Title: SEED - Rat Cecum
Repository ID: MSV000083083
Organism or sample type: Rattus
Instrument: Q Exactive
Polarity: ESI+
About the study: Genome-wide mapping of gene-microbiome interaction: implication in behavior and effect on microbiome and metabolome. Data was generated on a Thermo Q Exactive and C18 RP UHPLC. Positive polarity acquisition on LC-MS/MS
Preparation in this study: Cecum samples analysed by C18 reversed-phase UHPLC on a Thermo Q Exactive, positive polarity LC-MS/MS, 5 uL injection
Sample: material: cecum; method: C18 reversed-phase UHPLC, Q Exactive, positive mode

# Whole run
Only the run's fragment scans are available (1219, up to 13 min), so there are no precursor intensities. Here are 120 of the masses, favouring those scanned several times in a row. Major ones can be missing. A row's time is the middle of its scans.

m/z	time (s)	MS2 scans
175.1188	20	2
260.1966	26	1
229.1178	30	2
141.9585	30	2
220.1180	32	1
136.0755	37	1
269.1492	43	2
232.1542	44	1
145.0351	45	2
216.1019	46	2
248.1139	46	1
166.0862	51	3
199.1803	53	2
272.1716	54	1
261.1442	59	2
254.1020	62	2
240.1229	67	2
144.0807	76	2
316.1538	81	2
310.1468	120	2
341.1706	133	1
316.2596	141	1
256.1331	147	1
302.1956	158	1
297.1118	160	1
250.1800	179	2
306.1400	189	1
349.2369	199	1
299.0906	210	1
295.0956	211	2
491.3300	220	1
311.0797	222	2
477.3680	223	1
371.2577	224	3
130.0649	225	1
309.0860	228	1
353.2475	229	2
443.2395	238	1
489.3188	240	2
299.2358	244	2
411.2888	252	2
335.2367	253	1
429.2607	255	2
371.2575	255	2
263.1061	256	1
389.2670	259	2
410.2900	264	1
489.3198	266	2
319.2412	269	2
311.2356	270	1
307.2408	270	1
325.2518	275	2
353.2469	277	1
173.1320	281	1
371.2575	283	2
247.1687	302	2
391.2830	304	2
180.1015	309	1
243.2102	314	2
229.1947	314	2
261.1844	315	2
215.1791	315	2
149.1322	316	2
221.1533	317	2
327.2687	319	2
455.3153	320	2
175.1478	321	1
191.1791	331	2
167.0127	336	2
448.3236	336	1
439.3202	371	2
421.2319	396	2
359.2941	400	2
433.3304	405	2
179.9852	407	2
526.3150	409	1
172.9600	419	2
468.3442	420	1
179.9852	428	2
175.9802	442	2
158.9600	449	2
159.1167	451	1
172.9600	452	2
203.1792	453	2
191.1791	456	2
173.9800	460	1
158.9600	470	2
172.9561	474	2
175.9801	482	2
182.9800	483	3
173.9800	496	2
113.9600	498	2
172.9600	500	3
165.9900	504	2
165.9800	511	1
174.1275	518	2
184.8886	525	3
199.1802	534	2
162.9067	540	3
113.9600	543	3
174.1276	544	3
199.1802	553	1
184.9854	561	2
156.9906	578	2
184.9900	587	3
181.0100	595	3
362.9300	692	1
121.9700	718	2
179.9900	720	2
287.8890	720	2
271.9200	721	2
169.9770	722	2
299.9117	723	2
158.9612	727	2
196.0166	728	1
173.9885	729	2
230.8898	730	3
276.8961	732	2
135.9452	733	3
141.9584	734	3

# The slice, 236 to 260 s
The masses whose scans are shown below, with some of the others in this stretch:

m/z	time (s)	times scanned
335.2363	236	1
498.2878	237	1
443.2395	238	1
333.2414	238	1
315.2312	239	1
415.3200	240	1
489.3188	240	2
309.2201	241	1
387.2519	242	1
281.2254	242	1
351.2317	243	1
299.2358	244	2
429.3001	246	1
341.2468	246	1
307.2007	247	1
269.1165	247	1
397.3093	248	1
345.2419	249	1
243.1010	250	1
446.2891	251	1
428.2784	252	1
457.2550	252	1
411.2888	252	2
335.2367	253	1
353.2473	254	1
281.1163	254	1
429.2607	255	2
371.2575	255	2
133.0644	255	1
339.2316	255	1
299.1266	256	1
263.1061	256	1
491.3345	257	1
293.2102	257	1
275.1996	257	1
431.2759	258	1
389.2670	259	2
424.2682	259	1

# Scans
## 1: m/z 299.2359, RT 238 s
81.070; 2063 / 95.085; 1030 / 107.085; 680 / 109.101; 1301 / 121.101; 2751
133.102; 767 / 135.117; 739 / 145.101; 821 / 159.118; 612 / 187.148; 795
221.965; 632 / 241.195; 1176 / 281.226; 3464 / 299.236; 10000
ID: The ion is C21H31O+.
Annotated peaks:
  299.236 C21H31O+ (precursor)
  281.226 C21H29+
  241.195 C18H25+
  187.148 C14H19+
  145.101 C11H13+
  135.117 C10H15+
  133.102 C10H13+
  121.101 C9H13+
  109.101 C8H13+
  107.085 C8H11+
  95.085 C7H11+
  81.070 C6H9+

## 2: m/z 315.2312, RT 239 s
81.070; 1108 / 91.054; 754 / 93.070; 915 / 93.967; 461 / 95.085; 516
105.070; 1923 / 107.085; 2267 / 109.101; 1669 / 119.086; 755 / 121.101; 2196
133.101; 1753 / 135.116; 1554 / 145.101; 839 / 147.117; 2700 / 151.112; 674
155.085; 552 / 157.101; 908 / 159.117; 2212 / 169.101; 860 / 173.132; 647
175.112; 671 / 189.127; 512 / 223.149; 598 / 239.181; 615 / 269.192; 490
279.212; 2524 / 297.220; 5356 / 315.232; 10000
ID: The ion is C21H31O2+. Class: Steroids and steroid derivatives.
Annotated peaks:
  315.232 C21H31O2+ (precursor)
  297.220 C21H29O+
  189.127 C13H17O+
  175.112 C12H15O+
  173.132 C13H17+
  169.101 C13H13+
  159.117 C12H15+
  157.101 C12H13+
  155.085 C12H11+
  151.112 C10H15O+
  147.117 C11H15+
  145.101 C11H13+
  135.116 C10H15+
  133.101 C10H13+
  121.101 C9H13+
  119.086 C9H11+
  109.101 C8H13+
  107.085 C8H11+
  105.070 C8H9+
  95.085 C7H11+
  93.070 C7H9+
  91.054 C7H7+
  81.070 C6H9+

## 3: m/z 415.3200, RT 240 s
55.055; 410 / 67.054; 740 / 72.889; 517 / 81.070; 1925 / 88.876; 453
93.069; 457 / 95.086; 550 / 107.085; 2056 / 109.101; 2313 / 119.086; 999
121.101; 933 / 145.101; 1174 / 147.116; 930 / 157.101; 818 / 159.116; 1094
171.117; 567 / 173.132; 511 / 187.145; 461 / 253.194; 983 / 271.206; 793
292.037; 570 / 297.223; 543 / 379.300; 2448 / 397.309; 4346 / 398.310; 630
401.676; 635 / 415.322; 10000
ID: The ion is C27H43O3+.
Annotated peaks:
  415.322 C27H43O3+ (precursor)
  397.309 C27H41O2+
  379.300 C27H39O+
  271.206 C19H27O+
  253.194 C19H25+
  173.132 C13H17+
  171.117 C13H15+
  159.116 C12H15+
  157.101 C12H13+
  147.116 C11H15+
  145.101 C11H13+
  121.101 C9H13+
  119.086 C9H11+
  109.101 C8H13+
  107.085 C8H11+
  95.086 C7H11+
  93.069 C7H9+
  81.070 C6H9+
  67.054 C5H7+
  55.055 C4H7+

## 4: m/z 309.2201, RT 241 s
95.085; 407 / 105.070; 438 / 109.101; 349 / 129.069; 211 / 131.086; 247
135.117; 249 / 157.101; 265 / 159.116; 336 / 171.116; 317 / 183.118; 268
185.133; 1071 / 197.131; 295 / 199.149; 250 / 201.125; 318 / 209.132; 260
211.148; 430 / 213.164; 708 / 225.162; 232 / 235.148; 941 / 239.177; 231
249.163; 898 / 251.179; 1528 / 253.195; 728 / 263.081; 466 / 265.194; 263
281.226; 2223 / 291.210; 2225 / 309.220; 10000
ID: The ion is C22H29O+.
Annotated peaks:
  309.220 C22H29O+ (precursor)
  291.210 C22H27+
  281.226 C21H29+
  265.194 C20H25+
  253.195 C19H25+
  251.179 C19H23+
  249.163 C19H21+
  235.148 C18H19+
  213.164 C16H21+
  211.148 C16H19+
  209.132 C16H17+
  197.131 C15H17+
  185.133 C14H17+
  183.118 C14H15+
  171.116 C13H15+
  159.116 C12H15+
  157.101 C12H13+
  135.117 C10H15+
  131.086 C10H11+
  129.069 C10H9+
  109.101 C8H13+
  105.070 C8H9+
  95.085 C7H11+

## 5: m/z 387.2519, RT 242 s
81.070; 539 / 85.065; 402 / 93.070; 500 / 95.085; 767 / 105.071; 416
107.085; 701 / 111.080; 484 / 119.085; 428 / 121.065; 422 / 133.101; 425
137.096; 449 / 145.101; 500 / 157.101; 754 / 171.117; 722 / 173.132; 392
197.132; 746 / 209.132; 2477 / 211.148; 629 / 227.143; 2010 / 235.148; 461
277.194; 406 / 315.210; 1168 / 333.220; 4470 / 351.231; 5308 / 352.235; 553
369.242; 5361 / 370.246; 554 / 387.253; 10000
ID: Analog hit: 3alpha,6beta,7beta,12alpha-Tetrahydroxy-5beta-cholan-24-oic Acid | CC(CCC(=O)O)C1CCC2C3C(O)C(O)C4CC(O)CCC4(C)C3CC(O)C12C | [M+H-2H2O]+ | delta -2.0157 | -H2. That gives C24H35O4+. The scaffold is a hypothesis.
Annotated peaks:
  387.253 C24H35O4+ (precursor)
  369.242 C24H33O3+
  351.231 C24H31O2+
  333.220 C24H29O+
  315.210 C24H27+
  227.143 C16H19O+
  211.148 C16H19+
  209.132 C16H17+
  197.132 C15H17+
  173.132 C13H17+
  171.117 C13H15+
  157.101 C12H13+
  145.101 C11H13+
  133.101 C10H13+
  119.085 C9H11+
  107.085 C8H11+
  105.071 C8H9+
  95.085 C7H11+
  93.070 C7H9+

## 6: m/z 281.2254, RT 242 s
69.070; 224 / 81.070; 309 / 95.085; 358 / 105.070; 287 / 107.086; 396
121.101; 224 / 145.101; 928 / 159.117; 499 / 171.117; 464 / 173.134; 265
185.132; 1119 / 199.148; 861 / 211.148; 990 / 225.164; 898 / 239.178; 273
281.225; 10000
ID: The ion is C21H29+.
Annotated peaks:
  281.225 C21H29+ (precursor)
  239.178 C18H23+
  225.164 C17H21+
  211.148 C16H19+
  199.148 C15H19+
  185.132 C14H17+
  171.117 C13H15+
  159.117 C12H15+
  145.101 C11H13+
  121.101 C9H13+
  107.086 C8H11+
  105.070 C8H9+
  95.085 C7H11+
  81.070 C6H9+
  69.070 C5H9+

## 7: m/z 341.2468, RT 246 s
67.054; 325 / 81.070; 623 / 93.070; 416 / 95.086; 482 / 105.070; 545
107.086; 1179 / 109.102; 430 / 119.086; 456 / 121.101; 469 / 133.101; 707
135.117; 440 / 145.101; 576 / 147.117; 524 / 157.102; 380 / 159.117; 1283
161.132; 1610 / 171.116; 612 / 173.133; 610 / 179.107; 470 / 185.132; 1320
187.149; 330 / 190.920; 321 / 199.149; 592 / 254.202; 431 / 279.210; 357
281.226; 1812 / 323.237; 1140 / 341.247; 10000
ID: The ion is C23H33O2+.
Annotated peaks:
  341.247 C23H33O2+ (precursor)
  323.237 C23H31O+
  281.226 C21H29+
  279.210 C21H27+
  254.202 C19H26+•
  199.149 C15H19+
  187.149 C14H19+
  185.132 C14H17+
  179.107 C11H15O2+
  173.133 C13H17+
  171.116 C13H15+
  161.132 C12H17+
  159.117 C12H15+
  157.102 C12H13+
  147.117 C11H15+
  145.101 C11H13+
  135.117 C10H15+
  133.101 C10H13+
  121.101 C9H13+
  119.086 C9H11+
  109.102 C8H13+
  107.086 C8H11+
  105.070 C8H9+
  95.086 C7H11+
  93.070 C7H9+
  81.070 C6H9+
  67.054 C5H7+

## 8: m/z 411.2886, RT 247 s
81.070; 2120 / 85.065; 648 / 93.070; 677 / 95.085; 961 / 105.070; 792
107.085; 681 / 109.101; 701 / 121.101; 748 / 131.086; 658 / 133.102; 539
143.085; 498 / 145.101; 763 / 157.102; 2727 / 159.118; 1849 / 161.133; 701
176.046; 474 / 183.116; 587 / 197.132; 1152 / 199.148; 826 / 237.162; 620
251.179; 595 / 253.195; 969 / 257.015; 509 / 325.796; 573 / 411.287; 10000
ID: The ion is C27H39O3+.
Annotated peaks:
  411.287 C27H39O3+ (precursor)
  253.195 C19H25+
  251.179 C19H23+
  237.162 C18H21+
  199.148 C15H19+
  197.132 C15H17+
  183.116 C14H15+
  176.046 C10H8O3+•
  161.133 C12H17+
  159.118 C12H15+
  157.102 C12H13+
  145.101 C11H13+
  143.085 C11H11+
  133.102 C10H13+
  131.086 C10H11+
  121.101 C9H13+
  109.101 C8H13+
  107.085 C8H11+
  105.070 C8H9+
  95.085 C7H11+
  93.070 C7H9+
  85.065 C5H9O+
  81.070 C6H9+

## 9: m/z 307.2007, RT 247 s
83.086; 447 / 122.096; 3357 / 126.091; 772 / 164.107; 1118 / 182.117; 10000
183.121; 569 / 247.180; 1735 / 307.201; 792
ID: Best ion formula, uncertain: C17H27N2O3+.
Annotated peaks:
  307.201 C17H27N2O3+ (precursor)
  247.180 C15H23N2O+
  182.117 C10H16NO2+
  164.107 C10H14NO+
  126.091 C7H12NO+
  122.096 C8H12N+
  83.086 C6H11+

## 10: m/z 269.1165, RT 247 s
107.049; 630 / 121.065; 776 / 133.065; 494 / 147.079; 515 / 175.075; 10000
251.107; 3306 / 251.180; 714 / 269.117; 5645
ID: The ion is C17H17O3+.
Annotated peaks:
  269.117 C17H17O3+ (precursor)
  251.107 C17H15O2+
  175.075 C11H11O2+
  133.065 C9H9O+
  121.065 C8H9O+
  107.049 C7H7O+

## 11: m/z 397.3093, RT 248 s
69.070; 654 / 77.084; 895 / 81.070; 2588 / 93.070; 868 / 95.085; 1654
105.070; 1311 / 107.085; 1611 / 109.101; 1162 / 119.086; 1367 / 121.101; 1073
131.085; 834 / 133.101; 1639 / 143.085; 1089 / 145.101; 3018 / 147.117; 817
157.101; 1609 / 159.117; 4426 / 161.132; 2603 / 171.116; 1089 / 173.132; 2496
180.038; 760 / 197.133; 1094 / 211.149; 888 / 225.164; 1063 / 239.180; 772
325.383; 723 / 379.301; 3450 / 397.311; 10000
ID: The ion is C27H41O2+.
Annotated peaks:
  397.311 C27H41O2+ (precursor)
  239.180 C18H23+
  225.164 C17H21+
  211.149 C16H19+
  197.133 C15H17+
  173.132 C13H17+
  171.116 C13H15+
  161.132 C12H17+
  159.117 C12H15+
  157.101 C12H13+
  147.117 C11H15+
  145.101 C11H13+
  143.085 C11H11+
  133.101 C10H13+
  131.085 C10H11+
  121.101 C9H13+
  119.086 C9H11+
  109.101 C8H13+
  107.085 C8H11+
  105.070 C8H9+
  95.085 C7H11+
  93.070 C7H9+
  81.070 C6H9+
  69.070 C5H9+

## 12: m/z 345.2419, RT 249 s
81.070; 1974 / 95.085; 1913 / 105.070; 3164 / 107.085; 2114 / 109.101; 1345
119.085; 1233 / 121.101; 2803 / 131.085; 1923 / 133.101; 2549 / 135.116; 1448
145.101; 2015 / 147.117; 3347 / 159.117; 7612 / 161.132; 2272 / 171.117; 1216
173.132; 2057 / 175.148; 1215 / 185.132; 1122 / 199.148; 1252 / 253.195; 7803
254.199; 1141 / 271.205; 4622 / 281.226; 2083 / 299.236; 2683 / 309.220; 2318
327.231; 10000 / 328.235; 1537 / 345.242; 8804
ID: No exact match. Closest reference: a known compound, CC1(C(=O)O)CCCC2(C)C1CCC13CC(CCC21)C1(CO)OC31 ([M+H-H2O]+ 317.2111), shifted by +28.0313 (+C2H4). That gives C22H33O3+. Treat the relationship as a lead only.
Annotated peaks:
  345.242 C22H33O3+ (precursor)
  327.231 C22H31O2+
  309.220 C22H29O+
  299.236 C21H31O+
  281.226 C21H29+
  271.205 C19H27O+
  253.195 C19H25+
  199.148 C15H19+
  185.132 C14H17+
  175.148 C13H19+
  173.132 C13H17+
  171.117 C13H15+
  161.132 C12H17+
  159.117 C12H15+
  147.117 C11H15+
  145.101 C11H13+
  135.116 C10H15+
  133.101 C10H13+
  131.085 C10H11+
  121.101 C9H13+
  119.085 C9H11+
  109.101 C8H13+
  107.085 C8H11+
  105.070 C8H9+
  95.085 C7H11+
  81.070 C6H9+

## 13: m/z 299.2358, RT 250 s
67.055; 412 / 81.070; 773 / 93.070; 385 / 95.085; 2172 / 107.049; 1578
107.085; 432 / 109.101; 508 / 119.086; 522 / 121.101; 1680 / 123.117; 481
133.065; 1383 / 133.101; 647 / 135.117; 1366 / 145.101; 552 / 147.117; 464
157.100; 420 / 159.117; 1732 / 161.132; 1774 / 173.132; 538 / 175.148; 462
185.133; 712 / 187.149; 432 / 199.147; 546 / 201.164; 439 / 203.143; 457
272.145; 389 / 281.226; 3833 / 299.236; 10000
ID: The ion is C21H31O+.
Annotated peaks:
  299.236 C21H31O+ (precursor)
  281.226 C21H29+
  203.143 C14H19O+
  201.164 C15H21+
  199.147 C15H19+
  187.149 C14H19+
  185.133 C14H17+
  175.148 C13H19+
  173.132 C13H17+
  161.132 C12H17+
  159.117 C12H15+
  157.100 C12H13+
  147.117 C11H15+
  145.101 C11H13+
  135.117 C10H15+
  133.101 C10H13+
  133.065 C9H9O+
  123.117 C9H15+
  121.101 C9H13+
  119.086 C9H11+
  109.101 C8H13+
  107.085 C8H11+
  107.049 C7H7O+
  95.085 C7H11+
  93.070 C7H9+
  81.070 C6H9+
  67.055 C5H7+

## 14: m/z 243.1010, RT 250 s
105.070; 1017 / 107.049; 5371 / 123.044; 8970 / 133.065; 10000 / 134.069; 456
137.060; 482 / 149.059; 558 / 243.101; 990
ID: Putatively Equol (C15H14O3, [M+H]+): Oc1ccc(C2COc3cc(O)ccc3C2)cc1.
Annotated peaks:
  243.101 C15H15O3+ (precursor)
  149.059 C9H9O2+ (*C1COc2cc(O)ccc2C1)
  137.060 C8H9O2+
  133.065 C9H9O+
  123.044 C7H7O2+
  107.049 C7H7O+ hydroxybenzyl
  105.070 C8H9+

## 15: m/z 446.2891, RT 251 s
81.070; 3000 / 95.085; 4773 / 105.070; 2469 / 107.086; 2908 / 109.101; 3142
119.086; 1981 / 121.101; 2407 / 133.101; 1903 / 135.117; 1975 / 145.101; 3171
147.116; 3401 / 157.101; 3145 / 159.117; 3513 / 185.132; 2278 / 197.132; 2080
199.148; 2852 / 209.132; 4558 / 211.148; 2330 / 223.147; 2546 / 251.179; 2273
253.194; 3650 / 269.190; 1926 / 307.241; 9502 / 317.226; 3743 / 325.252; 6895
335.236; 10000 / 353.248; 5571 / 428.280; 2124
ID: The ion is C26H40NO5+.
Annotated peaks:
  428.280 C26H38NO4+
  353.248 C24H33O2+
  335.236 C24H31O+
  325.252 C23H33O+
  317.226 C24H29+
  307.241 C23H31+
  269.190 C19H25O+
  253.194 C19H25+
  251.179 C19H23+
  223.147 C17H19+
  211.148 C16H19+
  209.132 C16H17+
  199.148 C15H19+
  197.132 C15H17+
  185.132 C14H17+
  159.117 C12H15+
  157.101 C12H13+
  147.116 C11H15+
  145.101 C11H13+
  135.117 C10H15+
  133.101 C10H13+
  121.101 C9H13+
  119.086 C9H11+
  109.101 C8H13+
  107.086 C8H11+
  105.070 C8H9+
  95.085 C7H11+
  81.070 C6H9+

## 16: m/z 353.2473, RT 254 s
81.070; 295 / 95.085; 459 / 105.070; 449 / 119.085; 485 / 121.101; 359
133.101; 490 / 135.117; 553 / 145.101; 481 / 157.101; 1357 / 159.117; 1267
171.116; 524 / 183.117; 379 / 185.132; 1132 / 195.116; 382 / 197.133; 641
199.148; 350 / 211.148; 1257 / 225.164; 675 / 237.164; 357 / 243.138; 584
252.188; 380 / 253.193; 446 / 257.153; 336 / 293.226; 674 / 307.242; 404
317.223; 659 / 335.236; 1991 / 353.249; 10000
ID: The ion is C24H33O2+.
Annotated peaks:
  353.249 C24H33O2+ (precursor)
  335.236 C24H31O+
  307.242 C23H31+
  293.226 C22H29+
  257.153 C17H21O2+
  252.188 C19H24+•
  243.138 C16H19O2+
  237.164 C18H21+
  225.164 C17H21+
  211.148 C16H19+
  199.148 C15H19+
  197.133 C15H17+
  195.116 C15H15+
  185.132 C14H17+
  183.117 C14H15+
  171.116 C13H15+
  159.117 C12H15+
  157.101 C12H13+
  145.101 C11H13+
  135.117 C10H15+
  133.101 C10H13+
  121.101 C9H13+
  119.085 C9H11+
  105.070 C8H9+
  95.085 C7H11+
  81.070 C6H9+

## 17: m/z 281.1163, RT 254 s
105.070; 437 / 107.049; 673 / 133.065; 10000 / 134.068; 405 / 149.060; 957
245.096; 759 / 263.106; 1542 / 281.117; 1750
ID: The ion is C18H17O3+.
Annotated peaks:
  281.117 C18H17O3+ (precursor)
  263.106 C18H15O2+
  245.096 C18H13O+
  149.060 C9H9O2+
  133.065 C9H9O+
  107.049 C7H7O+
  105.070 C8H9+

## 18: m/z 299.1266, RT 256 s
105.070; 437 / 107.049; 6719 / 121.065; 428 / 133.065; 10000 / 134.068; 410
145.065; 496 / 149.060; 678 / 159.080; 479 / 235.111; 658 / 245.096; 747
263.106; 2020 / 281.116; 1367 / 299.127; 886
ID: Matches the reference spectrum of Enterolactone. Formula C18H18O4, ion [M+H]+, structure O=C1OCC(Cc2cccc(O)c2)C1Cc1cccc(O)c1.
Annotated peaks:
  299.127 C18H19O4+ (precursor)
  281.116 C18H17O3+
  263.106 C18H15O2+
  245.096 C18H13O+
  235.111 C17H15O+
  159.080 C11H11O+
  149.060 C9H9O2+
  145.065 C10H9O+
  133.065 C9H9O+
  121.065 C8H9O+
  107.049 C7H7O+ (*Cc1cccc(O)c1)
  105.070 C8H9+

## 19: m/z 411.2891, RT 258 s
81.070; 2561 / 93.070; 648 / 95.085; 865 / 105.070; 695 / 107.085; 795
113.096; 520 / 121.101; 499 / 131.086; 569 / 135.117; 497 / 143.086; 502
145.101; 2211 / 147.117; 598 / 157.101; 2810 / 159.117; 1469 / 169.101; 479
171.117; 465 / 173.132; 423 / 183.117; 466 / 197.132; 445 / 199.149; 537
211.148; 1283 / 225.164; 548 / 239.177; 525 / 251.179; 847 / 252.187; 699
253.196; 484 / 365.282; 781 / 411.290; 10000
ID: The ion is C27H39O3+.
Annotated peaks:
  411.290 C27H39O3+ (precursor)
  365.282 C26H37O+
  253.196 C19H25+
  252.187 C19H24+•
  251.179 C19H23+
  225.164 C17H21+
  211.148 C16H19+
  199.149 C15H19+
  197.132 C15H17+
  183.117 C14H15+
  173.132 C13H17+
  171.117 C13H15+
  169.101 C13H13+
  159.117 C12H15+
  157.101 C12H13+
  147.117 C11H15+
  145.101 C11H13+
  143.086 C11H11+
  135.117 C10H15+
  131.086 C10H11+
  121.101 C9H13+
  113.096 C7H13O+
  107.085 C8H11+
  105.070 C8H9+
  95.085 C7H11+
  93.070 C7H9+
  81.070 C6H9+

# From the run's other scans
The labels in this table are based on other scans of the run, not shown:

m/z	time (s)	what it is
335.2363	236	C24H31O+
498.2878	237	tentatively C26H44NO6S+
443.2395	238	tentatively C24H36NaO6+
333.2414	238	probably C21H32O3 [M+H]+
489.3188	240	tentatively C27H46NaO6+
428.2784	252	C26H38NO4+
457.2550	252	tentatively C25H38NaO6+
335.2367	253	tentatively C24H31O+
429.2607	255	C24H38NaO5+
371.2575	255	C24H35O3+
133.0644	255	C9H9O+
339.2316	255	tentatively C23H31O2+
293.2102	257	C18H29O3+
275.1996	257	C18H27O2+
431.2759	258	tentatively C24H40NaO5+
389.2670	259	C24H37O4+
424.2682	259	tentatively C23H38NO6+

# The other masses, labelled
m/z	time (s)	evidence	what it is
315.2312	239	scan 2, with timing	probably [M+H-H2O]+ of the molecule that gives 333.2414 (C21H32O3)
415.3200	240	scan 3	C27H43O3+
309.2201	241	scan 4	C22H29O+
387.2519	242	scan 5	C24H35O4+
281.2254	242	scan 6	C21H29+
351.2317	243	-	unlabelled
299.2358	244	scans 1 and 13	C21H31O+
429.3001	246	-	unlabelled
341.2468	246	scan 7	C23H33O2+
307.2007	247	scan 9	tentatively C17H27N2O3+
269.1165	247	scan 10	C17H17O3+
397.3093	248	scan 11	C27H41O2+
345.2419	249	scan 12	C22H33O3+
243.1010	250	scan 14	putatively Equol, C15H14O3 [M+H]+
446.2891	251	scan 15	C26H40NO5+
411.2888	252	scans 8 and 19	C27H39O3+
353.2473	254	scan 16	C24H33O2+
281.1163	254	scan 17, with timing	probably [M+H-H2O]+ of the molecule that gives 299.1266 (putatively Enterolactone)
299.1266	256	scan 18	putatively Enterolactone, C18H18O4 [M+H]+
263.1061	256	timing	probably [M+H-2H2O]+ of the molecule that gives 299.1266 (putatively Enterolactone)
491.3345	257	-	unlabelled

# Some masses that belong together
- At 238 s, 2 masses probably come from one molecule, C21H32O3: 333.2414 [M+H]+ and 315.2312 [M+H-H2O]+.
- At 256 s, 3 masses probably come from one molecule, putatively Enterolactone (C18H18O4): 299.1266 [M+H]+, 281.1163 [M+H-H2O]+ and 263.1061 [M+H-2H2O]+.